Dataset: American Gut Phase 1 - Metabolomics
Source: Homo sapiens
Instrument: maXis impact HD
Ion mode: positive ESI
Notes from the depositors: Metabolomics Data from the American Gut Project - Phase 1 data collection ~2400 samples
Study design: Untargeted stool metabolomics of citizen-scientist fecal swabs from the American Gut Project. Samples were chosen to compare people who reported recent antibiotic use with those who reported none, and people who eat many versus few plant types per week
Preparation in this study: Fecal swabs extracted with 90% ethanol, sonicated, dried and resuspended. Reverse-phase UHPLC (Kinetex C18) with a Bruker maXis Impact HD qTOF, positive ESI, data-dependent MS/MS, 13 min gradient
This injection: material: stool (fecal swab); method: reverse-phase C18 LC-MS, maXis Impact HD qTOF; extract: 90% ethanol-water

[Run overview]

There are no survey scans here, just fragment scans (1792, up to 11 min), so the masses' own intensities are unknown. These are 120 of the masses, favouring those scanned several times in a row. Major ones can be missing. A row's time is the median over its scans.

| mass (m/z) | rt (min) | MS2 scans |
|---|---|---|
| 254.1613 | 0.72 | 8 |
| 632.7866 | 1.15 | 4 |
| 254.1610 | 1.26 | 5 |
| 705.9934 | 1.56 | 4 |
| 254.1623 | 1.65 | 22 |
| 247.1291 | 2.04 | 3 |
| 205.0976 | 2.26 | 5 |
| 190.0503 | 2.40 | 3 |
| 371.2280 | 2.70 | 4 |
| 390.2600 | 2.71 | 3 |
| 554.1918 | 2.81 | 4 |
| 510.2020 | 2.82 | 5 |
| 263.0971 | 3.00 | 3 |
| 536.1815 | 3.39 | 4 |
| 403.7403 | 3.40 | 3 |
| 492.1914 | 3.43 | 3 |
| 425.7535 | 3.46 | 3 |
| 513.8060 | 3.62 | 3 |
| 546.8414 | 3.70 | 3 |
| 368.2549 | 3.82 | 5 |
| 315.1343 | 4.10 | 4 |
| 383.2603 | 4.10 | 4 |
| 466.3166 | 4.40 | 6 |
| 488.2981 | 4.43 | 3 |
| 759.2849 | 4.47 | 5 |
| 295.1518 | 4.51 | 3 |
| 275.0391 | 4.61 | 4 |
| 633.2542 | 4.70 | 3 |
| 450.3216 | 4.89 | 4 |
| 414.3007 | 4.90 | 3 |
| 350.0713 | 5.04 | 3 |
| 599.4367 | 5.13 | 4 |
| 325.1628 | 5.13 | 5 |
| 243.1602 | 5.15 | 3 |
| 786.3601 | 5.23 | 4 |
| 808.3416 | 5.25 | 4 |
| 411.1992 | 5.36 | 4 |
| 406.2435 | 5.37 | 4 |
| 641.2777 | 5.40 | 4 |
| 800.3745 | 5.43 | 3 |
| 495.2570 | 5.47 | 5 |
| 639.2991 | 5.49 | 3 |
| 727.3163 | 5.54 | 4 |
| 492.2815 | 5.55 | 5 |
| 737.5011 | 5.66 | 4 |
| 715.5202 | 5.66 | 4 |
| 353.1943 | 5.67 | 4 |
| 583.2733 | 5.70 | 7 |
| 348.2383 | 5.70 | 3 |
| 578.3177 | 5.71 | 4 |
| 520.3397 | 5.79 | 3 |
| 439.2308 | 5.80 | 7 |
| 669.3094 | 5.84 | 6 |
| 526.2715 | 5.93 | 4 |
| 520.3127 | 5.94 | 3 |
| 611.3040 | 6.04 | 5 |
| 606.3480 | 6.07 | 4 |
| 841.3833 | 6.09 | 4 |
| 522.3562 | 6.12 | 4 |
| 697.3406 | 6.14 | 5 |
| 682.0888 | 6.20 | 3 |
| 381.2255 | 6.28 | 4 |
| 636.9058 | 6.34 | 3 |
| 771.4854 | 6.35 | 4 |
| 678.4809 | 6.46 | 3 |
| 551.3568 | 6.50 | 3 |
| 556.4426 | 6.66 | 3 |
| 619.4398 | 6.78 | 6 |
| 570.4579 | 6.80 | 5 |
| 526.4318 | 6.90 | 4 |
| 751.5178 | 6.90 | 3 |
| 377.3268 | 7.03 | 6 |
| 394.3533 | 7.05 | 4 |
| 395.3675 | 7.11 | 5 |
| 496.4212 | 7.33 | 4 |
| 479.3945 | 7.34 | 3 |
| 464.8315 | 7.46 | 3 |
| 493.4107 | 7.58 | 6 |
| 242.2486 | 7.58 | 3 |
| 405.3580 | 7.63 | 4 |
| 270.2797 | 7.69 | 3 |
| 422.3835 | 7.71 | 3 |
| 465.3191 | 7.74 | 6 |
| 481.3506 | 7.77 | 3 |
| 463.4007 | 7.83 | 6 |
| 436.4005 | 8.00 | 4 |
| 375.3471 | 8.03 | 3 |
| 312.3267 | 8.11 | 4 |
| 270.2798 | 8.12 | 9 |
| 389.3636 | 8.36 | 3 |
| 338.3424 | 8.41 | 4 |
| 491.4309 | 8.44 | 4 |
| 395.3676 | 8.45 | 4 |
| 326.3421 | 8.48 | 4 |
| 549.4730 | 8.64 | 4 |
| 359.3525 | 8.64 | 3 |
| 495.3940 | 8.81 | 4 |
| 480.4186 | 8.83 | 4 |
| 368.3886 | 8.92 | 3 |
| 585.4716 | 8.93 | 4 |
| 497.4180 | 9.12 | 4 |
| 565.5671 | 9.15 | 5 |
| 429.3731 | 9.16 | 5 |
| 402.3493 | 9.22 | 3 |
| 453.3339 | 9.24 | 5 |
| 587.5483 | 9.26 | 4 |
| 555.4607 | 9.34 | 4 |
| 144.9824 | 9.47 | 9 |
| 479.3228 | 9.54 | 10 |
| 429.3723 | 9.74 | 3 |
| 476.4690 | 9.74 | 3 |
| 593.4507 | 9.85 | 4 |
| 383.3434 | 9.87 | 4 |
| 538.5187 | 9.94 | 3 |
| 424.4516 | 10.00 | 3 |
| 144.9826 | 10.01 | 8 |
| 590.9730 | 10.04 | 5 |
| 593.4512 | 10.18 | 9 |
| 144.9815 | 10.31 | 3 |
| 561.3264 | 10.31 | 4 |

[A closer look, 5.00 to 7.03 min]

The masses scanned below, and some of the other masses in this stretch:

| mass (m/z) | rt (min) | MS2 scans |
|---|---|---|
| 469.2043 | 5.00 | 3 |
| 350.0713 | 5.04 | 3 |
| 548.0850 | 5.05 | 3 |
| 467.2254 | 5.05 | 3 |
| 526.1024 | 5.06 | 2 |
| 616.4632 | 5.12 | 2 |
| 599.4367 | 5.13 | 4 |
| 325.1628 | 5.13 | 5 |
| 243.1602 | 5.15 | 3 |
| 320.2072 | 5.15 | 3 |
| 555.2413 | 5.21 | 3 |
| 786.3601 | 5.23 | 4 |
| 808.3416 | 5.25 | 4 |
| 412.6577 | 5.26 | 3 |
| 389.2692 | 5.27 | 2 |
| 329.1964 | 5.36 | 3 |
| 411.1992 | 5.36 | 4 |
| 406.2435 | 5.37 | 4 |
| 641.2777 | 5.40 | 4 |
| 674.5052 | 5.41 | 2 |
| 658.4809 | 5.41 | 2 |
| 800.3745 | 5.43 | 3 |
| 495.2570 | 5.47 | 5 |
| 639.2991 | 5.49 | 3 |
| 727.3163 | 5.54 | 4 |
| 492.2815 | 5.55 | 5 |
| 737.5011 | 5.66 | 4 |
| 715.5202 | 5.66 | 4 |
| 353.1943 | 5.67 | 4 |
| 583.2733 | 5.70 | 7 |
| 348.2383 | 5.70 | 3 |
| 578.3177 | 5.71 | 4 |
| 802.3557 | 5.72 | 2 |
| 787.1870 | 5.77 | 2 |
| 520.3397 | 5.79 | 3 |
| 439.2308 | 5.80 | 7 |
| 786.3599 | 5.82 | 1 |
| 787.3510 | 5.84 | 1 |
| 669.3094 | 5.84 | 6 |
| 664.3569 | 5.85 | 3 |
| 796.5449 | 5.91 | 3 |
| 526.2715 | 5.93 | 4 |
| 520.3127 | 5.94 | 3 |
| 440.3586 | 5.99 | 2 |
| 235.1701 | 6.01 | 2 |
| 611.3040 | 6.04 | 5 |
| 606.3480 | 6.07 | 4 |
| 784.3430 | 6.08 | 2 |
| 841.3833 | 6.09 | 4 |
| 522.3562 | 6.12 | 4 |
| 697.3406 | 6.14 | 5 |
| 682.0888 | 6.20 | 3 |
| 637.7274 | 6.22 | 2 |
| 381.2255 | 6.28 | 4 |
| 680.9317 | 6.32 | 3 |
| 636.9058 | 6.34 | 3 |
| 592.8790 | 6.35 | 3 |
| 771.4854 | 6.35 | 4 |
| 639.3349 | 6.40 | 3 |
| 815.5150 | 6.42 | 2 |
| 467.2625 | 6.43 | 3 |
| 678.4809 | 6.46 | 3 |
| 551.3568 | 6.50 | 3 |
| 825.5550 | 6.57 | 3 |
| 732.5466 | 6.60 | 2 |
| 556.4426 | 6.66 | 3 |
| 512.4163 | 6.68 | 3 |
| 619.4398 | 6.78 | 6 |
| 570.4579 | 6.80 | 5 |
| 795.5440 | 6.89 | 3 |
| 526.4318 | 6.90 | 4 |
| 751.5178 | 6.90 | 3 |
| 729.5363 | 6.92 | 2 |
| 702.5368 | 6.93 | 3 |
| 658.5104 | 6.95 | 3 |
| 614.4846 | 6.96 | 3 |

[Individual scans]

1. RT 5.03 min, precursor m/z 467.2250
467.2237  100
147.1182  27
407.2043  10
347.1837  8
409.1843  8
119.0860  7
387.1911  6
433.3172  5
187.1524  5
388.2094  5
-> Losses from the precursor: C2H4O2 to 407.2043. Best ion formula, uncertain: C22H36NaO9+. A better scan would help confirm this.

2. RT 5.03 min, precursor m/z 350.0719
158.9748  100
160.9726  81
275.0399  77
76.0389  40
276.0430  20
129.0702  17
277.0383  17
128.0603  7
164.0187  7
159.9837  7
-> Losses from the precursor: C2H5NO2 to 275.0399. Fragments with one fitting formula: 129.0702 C10H9+, 76.0389 C2H6NO2+.

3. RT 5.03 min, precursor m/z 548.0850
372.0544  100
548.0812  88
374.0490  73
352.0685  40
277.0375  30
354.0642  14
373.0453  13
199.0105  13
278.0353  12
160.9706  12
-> Losses from the precursor: C6H8O6 to 372.0544. [M+Na]+ of C24H25Cl2NO8; a weak lead is Sertraline carbamoyl glucuronide, CN(C(=O)OC1OC(C(=O)O)C(O)C(O)C1O)C1CCC(c2ccc(Cl)c(Cl)c2)c2ccccc21 or something close to it. Likely class: Organooxygen compounds. Another ion of the same compound would help confirm this.

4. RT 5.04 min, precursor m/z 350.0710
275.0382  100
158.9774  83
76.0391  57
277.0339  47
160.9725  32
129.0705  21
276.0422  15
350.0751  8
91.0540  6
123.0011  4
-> Losses from the precursor: C2H5NO2 to 275.0382. Fragments with one fitting formula: 129.0705 C10H9+, 91.0540 C7H7+, 76.0391 C2H6NO2+.

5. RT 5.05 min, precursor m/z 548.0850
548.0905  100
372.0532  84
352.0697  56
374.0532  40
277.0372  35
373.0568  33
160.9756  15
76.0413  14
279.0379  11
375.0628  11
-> Losses from the precursor: C6H8O6 to 372.0532.

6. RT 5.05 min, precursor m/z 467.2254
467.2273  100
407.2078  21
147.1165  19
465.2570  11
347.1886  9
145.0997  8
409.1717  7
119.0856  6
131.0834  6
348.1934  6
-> Best ion formula, uncertain: C22H36NaO9+. A better scan would help confirm this.

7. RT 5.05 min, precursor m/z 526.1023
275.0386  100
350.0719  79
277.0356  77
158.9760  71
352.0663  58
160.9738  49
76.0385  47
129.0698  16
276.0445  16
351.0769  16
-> Appears at about the same time as scan 3, and the two masses fit one molecule, C24H25Cl2NO8, as [M+Na]+ there and [M+H]+ here. Losses from the precursor: C6H8O6 to 350.0719. Fragments: 352.0663 C21H16Cl2N+, 350.0719 C18H18Cl2NO2+, 275.0386 C16H13Cl2+, 158.9760 C7H5Cl2+. [M+H]+ of C24H25Cl2NO8; a weak lead is Sertraline carbamoyl glucuronide, CN(C(=O)OC1OC(C(=O)O)C(O)C(O)C1O)C1CCC(c2ccc(Cl)c(Cl)c2)c2ccccc21 or something close to it.

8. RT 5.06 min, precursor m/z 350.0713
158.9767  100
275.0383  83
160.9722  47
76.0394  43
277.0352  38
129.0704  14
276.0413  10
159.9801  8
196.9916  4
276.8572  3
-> Losses from the precursor: C2H5NO2 to 275.0383. Fragment formulas: 275.0383 C16H13Cl2+, 158.9767 C7H5Cl2+. [M+H]+ of C18H17Cl2NO2; a weak lead is COC(=O)NC1CCC(c2ccc(Cl)c(Cl)c2)c2ccccc21 or something close to it.
Candidates for C18H17Cl2NO2 [M+H]+, with the chance of each: COC(=O)NC1CCC(c2ccc(Cl)c(Cl)c2)c2ccccc21 0.15 | CN(C(=O)O)C1CCC(c2ccc(Cl)c(Cl)c2)c2ccccc21 (in silico) 0.07 | none of these 0.78

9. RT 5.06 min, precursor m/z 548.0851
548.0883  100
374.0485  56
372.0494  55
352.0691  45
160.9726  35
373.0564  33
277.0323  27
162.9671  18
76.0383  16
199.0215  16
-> Fragments with one fitting formula: 76.0383 C2H6NO2+.

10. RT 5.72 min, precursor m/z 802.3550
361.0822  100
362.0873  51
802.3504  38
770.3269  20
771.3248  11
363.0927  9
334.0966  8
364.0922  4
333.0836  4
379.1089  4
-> Losses from the precursor: CH4O to 770.3269. Peaks explained: 770.3269 C42H48N3O11+, 362.0873 C17H16NO8+, 361.0822 C20H13N2O5+. Best ion formula, uncertain: C43H52N3O12+.

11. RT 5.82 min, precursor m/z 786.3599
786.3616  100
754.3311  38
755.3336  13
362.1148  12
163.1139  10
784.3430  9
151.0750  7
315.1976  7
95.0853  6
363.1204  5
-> Losses from the precursor: CH4O to 754.3311. Peaks explained: 754.3311 C42H48N3O10+, 151.0750 C9H11O2+, 95.0853 C7H11+. [M+H]+ of C43H51N3O11, probably Rifaximin, COC1C=COC2(C)Oc3c(C)c(O)c4c(O)c(c5c(nc6cc(C)ccn65)c4c3C2=O)NC(=O)C(C)=CC=CC(C)C(O)C(C)C(O)C(C)C(OC(C)=O)C1C.
Candidates for C43H51N3O11 [M+H]+, with the chance of each: Rifaximin, COC1C=COC2(C)Oc3c(C)c(O)c4c(O)c(c5c(nc6cc(C)ccn65)c4c3C2=O)NC(=O)C(C)=CC=CC(C)C(O)C(C)C(O)C(C)C(OC(C)=O)C1C 0.76 | COC1C=COC2(C)Oc3c(C)c(O)c4c(c3C2=O)C(N)=C(Nc2ccccc2)C(=NC(=O)C(C)=CC=CC(C)C(O)C(C)C(O)C(C)C(OC(C)=O)C1C)C4=O 0.09 | COC(=O)C1C(C)C(OC)C=COC2(C)Oc3c(C)c(O)c4c(O)c(c5c(nc6cc(C)ccn65)c4c3C2=O)NC(=O)C(C)=CC=CC(C)C(O)C(C)C(O)C1C 0.05 | none of these 0.10

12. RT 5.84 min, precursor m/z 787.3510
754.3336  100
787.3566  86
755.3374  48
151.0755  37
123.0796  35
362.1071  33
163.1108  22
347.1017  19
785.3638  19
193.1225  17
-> Unassigned.

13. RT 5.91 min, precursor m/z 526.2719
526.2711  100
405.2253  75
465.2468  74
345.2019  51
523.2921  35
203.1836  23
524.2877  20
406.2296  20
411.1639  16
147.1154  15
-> Not annotated.

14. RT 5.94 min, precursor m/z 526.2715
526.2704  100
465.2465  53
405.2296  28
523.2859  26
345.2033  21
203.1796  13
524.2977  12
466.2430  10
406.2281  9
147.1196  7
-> Unassigned.

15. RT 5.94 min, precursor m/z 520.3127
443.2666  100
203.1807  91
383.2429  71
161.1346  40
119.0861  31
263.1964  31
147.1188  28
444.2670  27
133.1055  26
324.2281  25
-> Best ion formula, uncertain: C25H46NO10+. A better scan would help confirm this.

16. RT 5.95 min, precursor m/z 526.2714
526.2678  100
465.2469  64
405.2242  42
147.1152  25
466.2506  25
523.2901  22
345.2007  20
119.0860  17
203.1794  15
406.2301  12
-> Fragments with one fitting formula: 119.0860 C9H11+.

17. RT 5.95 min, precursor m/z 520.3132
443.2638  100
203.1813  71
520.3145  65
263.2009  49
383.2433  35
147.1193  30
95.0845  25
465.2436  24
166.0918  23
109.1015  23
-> Best ion formula, uncertain: C25H46NO10+. A better scan would help confirm this.

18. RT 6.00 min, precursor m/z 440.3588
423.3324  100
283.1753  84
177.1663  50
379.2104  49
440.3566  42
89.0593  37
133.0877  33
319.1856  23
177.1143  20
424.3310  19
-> Losses from the precursor: NH3 to 423.3324. Best ion formula, uncertain: C22H50NO7+. A better scan would help confirm this.

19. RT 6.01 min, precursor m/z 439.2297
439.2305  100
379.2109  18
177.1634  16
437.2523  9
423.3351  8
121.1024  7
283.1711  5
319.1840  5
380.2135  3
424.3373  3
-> Peaks explained: 379.2109 C21H31O6+, 177.1634 C13H21+. Best ion formula, uncertain: C21H36NaO8+.

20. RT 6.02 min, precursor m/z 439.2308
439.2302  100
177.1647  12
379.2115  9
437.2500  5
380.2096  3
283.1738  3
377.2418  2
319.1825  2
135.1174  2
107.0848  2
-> Assigned product ions: 379.2115 C21H31O6+, 283.1738 C12H27O7+, 135.1174 C10H15+, 107.0848 C8H11+. Best ion formula, uncertain: C21H36NaO8+.

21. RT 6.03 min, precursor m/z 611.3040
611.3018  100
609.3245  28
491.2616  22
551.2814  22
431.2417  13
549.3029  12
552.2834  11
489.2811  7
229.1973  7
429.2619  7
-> Losses from the precursor: C2H4O2 to 551.2814, C6H12O6 to 431.2417. Best ion formula, uncertain: C29H48NaO12+. A better scan would help confirm this.

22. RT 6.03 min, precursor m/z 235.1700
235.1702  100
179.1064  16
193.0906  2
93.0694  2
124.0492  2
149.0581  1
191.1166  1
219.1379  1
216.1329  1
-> Losses from the precursor: C4H8 to 179.1064. Likely formula C15H22O2 ([M+H]+, ion C15H23O2+).
Candidates for C15H22O2 [M+H]+, with the chance of each: butan-2-yl 4-tert-butylbenzoate, CCC(C)OC(=O)c1ccc(C(C)(C)C)cc1 0.12 | none of these 0.88

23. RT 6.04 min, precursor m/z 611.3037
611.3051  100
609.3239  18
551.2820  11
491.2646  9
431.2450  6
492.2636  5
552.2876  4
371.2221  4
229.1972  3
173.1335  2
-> Losses from the precursor: C2H4O2 to 551.2820. Best ion formula, uncertain: C29H48NaO12+. A better scan would help confirm this.

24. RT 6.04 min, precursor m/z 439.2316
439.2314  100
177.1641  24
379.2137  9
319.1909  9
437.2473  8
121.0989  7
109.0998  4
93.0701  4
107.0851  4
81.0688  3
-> Best ion formula, uncertain: C21H36NaO8+. A better scan would help confirm this.

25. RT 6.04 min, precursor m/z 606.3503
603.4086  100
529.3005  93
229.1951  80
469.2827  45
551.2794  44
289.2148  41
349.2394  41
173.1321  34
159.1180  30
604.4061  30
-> Best ion formula, uncertain: C29H52NO12+. A better scan would help confirm this.

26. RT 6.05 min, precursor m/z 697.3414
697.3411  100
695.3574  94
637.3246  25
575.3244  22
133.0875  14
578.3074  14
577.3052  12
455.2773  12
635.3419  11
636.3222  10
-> Best ion formula, uncertain: C33H54NaO14+. A better scan would help confirm this.

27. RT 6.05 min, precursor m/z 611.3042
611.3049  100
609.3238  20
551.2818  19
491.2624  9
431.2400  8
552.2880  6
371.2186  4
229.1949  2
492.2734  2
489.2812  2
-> Losses from the precursor: C2H4O2 to 551.2818, C6H12O6 to 431.2400. Best ion formula, uncertain: C29H48NaO12+. A better scan would help confirm this.

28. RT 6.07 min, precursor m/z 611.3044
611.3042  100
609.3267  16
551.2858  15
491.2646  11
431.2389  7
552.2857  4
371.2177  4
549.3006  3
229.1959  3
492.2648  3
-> Losses from the precursor: C6H12O6 to 431.2389. Best ion formula, uncertain: C29H48NaO12+. A better scan would help confirm this.

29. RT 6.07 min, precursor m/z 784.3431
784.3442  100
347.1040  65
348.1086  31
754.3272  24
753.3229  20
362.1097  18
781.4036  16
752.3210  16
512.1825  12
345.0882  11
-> Fragment formulas: 754.3272 C42H48N3O10+, 752.3210 C42H46N3O10+, 512.1825 C29H26N3O6+. Best ion formula, uncertain: C43H50N3O11+. Likely class: Macrolactams.
Candidates for C43H49N3O11 [M+H]+, with the chance of each: COC1C=COC2(C)Oc3c(C)c(=O)c4c(O)c(c5[nH]c6ccccc6nc5c4c3C2=O)NC(=O)C(C)=CC=CC(C)C(O)C(C)C(O)C(C)C(OC(C)=O)C1C 0.21 | COC1C=COC2(C)Oc3c(C)c(O)c4c(c3C2=O)-c2nc3cc(C)ccn3c2C(=NC(=O)C(C)=CC=CC(C)C(O)C(C)C(O)C(C)C(OC(C)=O)C1C)C4=O 0.12 | COC1C=COC2(C)Oc3c(C)c(O)c4c(O)c(c5c(nc6cc(C)ccn65)c4c3C2=O)NC(=O)C(C)=CC=CC(C)C(O)C(C)C(=O)C(C)C(OC(C)=O)C1C 0.08 | C=C1C(OC)C=COC2(C)Oc3c(C)c(O)c4c(O)c(c5c(nc6cc(C)ccn65)c4c3C2=O)NC(=O)C(C)=CC=CC(C)C(O)C(C)C(O)C(C)C1OC(C)=O 0.04 | C=c1ccn2c(c1)[nH]c1c3c4c5c(C)c(=O)c3c(O)c(c12)=NC(=O)C(C)=CC=CC(C)C(O)C(C)C(O)C(C)C(OC(C)=O)C(C)C(OC)C=COC(C)(O5)C4=O 0.04 | none of these 0.51

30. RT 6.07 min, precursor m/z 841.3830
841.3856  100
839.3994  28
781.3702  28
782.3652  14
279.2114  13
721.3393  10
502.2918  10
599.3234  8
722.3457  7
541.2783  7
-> Best ion formula, uncertain: C39H62NaO18+. Another ion of the same compound would help confirm this.

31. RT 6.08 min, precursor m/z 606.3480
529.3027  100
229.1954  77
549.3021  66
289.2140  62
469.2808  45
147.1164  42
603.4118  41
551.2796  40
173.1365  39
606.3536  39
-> Best ion formula, uncertain: C29H52NO12+. A better scan would help confirm this.

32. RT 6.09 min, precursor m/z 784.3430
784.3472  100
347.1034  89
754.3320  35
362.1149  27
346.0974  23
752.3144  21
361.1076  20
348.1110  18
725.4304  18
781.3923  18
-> Losses from the precursor: CH2O to 754.3320, CH4O to 752.3144.

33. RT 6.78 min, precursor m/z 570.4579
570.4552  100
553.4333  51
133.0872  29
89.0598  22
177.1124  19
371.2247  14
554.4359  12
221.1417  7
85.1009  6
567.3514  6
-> Assigned ions: 553.4333 C29H61O9+, 89.0598 C4H9O2+. Likely formula C29H60O9 ([M+NH4]+, ion C29H64NO9+).
Candidates for C29H60O9 [M+NH4]+, with the chance of each: CCCCCCCCCCCCCOCCOCCOCCOCCOCCOCCOCCOCCO 0.33 | CC(C)CCCCCCCCCCOCCOCCOCCOCCOCCOCCOCCOCCO 0.07 | none of these 0.60

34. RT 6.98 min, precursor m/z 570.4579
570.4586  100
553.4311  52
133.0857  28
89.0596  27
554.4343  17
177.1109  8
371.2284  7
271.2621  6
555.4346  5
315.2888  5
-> Fragments: 553.4311 C29H61O9+, 177.1109 C8H17O4+, 89.0596 C4H9O2+. Likely formula C29H60O9 ([M+NH4]+, ion C29H64NO9+). Likely class: Organooxygen compounds.
Candidates for C29H60O9 [M+NH4]+, with the chance of each: CCCCCCCCCCCCCOCCOCCOCCOCCOCCOCCOCCOCCO 0.33 | CC(C)CCCCCCCCCCOCCOCCOCCOCCOCCOCCOCCOCCO 0.07 | none of these 0.60

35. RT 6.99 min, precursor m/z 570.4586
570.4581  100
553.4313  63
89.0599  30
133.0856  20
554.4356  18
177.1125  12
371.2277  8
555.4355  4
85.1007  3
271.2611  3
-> Fragment formulas: 553.4313 C29H61O9+, 177.1125 C8H17O4+, 89.0599 C4H9O2+. Likely formula C29H60O9 ([M+NH4]+, ion C29H64NO9+). Likely class: Organooxygen compounds.
Candidates for C29H60O9 [M+NH4]+, with the chance of each: CCCCCCCCCCCCCOCCOCCOCCOCCOCCOCCOCCOCCO 0.33 | CC(C)CCCCCCCCCCOCCOCCOCCOCCOCCOCCOCCOCCO 0.07 | none of these 0.60

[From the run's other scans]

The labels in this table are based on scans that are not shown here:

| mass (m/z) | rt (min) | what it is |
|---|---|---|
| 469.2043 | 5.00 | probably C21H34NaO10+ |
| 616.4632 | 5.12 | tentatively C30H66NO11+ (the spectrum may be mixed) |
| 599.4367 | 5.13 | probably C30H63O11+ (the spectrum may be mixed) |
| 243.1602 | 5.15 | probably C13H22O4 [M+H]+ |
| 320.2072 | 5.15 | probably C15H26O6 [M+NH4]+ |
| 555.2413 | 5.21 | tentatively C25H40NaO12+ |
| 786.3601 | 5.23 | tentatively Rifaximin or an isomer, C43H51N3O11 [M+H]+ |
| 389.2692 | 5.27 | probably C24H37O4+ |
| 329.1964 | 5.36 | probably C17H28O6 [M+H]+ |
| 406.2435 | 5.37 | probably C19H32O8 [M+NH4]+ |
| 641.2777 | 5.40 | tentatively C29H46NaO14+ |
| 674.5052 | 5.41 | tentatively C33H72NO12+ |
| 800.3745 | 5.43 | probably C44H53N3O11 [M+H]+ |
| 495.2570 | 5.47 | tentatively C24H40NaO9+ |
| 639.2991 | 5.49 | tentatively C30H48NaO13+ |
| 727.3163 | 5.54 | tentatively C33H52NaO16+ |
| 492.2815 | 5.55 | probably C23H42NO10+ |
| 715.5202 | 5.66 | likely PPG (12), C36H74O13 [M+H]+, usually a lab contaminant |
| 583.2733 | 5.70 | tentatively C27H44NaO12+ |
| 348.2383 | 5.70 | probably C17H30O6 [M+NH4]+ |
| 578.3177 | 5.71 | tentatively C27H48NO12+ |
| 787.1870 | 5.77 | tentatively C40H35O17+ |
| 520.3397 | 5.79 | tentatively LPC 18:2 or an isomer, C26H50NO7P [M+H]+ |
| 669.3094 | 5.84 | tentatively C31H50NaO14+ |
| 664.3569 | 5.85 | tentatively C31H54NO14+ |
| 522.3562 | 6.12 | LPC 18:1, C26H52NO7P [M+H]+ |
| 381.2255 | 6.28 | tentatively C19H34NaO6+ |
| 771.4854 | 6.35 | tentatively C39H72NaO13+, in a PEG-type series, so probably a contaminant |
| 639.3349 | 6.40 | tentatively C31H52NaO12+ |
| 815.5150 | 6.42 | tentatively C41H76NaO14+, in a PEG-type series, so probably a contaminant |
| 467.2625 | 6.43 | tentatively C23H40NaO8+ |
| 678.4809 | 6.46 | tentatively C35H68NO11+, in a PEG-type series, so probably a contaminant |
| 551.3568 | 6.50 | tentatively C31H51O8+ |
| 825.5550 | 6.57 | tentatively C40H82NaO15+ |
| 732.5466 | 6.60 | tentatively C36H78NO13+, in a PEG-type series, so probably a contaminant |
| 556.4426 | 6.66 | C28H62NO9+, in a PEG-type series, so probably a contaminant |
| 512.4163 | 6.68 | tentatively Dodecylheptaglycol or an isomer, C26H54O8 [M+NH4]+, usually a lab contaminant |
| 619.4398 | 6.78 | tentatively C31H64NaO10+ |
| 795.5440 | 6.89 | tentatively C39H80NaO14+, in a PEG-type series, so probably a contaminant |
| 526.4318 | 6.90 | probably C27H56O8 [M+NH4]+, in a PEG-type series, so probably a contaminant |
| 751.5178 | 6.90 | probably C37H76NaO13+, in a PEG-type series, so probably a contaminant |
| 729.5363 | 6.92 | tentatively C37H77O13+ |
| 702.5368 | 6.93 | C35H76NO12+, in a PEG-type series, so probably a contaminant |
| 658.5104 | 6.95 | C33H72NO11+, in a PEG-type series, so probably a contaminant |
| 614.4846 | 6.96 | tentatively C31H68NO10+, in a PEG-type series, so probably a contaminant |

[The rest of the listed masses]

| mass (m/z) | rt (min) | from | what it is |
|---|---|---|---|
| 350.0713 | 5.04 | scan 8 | tentatively COC(=O)NC1CCC(c2ccc(Cl)c(Cl)c2)c2ccccc21 or an isomer, C18H17Cl2NO2 [M+H]+ |
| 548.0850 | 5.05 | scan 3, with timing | probably [M+Na]+ of the molecule that gives 526.1024 (tentatively Sertraline carbamoyl glucuronide or an isomer) |
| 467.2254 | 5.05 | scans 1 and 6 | tentatively C22H36NaO9+ |
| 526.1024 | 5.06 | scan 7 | tentatively Sertraline carbamoyl glucuronide or an isomer, C24H25Cl2NO8 [M+H]+ |
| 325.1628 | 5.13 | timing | probably [M+Na]+ of the molecule that gives 320.2072 (C15H26O6) |
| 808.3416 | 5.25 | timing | probably [M+Na]+ of the molecule that gives 786.3601 (tentatively Rifaximin or an isomer) |
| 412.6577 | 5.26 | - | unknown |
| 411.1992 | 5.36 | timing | probably [M+Na]+ of the molecule that gives 406.2435 (C19H32O8) |
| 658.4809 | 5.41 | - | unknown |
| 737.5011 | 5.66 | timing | probably [M+Na]+ of the molecule that gives 715.5202 (likely PPG (12)), usually a lab contaminant |
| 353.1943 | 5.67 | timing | probably [M+Na]+ of the molecule that gives 348.2383 (C17H30O6) |
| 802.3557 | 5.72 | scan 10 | tentatively C43H52N3O12+ |
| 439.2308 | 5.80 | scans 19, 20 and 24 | tentatively C21H36NaO8+ |
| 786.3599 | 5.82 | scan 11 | likely Rifaximin, C43H51N3O11 [M+H]+ |
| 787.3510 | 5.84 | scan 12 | unknown |
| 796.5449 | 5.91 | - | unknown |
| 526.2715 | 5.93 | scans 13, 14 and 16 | unknown |
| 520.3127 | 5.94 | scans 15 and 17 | tentatively C25H46NO10+ |
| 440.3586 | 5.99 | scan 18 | tentatively C22H50NO7+ |
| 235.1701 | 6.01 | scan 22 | probably C15H22O2 [M+H]+ |
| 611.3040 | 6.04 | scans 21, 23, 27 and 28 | tentatively C29H48NaO12+ |
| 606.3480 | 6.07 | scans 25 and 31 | tentatively C29H52NO12+ |
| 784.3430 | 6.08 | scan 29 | tentatively C43H50N3O11+ |
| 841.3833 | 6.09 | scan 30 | tentatively C39H62NaO18+ |
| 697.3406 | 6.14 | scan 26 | tentatively C33H54NaO14+ |
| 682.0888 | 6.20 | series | probably an ethoxylated polymer, one of a series 44.026 Da apart in neutral mass |
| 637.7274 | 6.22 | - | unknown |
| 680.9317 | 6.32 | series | probably an ethoxylated polymer, one of a series 44.026 Da apart in neutral mass |
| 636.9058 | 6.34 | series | probably an ethoxylated polymer, one of a series 44.026 Da apart in neutral mass |
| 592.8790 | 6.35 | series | probably an ethoxylated polymer, one of a series 44.026 Da apart in neutral mass |
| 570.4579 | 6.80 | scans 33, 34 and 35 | probably C29H60O9 [M+NH4]+, in a PEG-type series, so probably a contaminant |

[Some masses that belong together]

- At 5.06 min, 2 masses probably come from one molecule, tentatively Sertraline carbamoyl glucuronide or an isomer (C24H25Cl2NO8): 526.1024 [M+H]+ and 548.0850 [M+Na]+.
- At 5.15 min, 2 masses probably come from one molecule, C15H26O6: 320.2072 [M+NH4]+ and 325.1628 [M+Na]+.
- At 5.23 min, 2 masses probably come from one molecule, tentatively Rifaximin or an isomer (C43H51N3O11): 786.3601 [M+H]+ and 808.3416 [M+Na]+.
- At 5.37 min, 2 masses probably come from one molecule, C19H32O8: 406.2435 [M+NH4]+ and 411.1992 [M+Na]+.
- At 5.66 min, 2 masses probably come from one molecule, likely PPG (12) (C36H74O13), usually a lab contaminant: 715.5202 [M+H]+ and 737.5011 [M+Na]+.
- At 5.70 min, 2 masses probably come from one molecule, C17H30O6: 348.2383 [M+NH4]+ and 353.1943 [M+Na]+.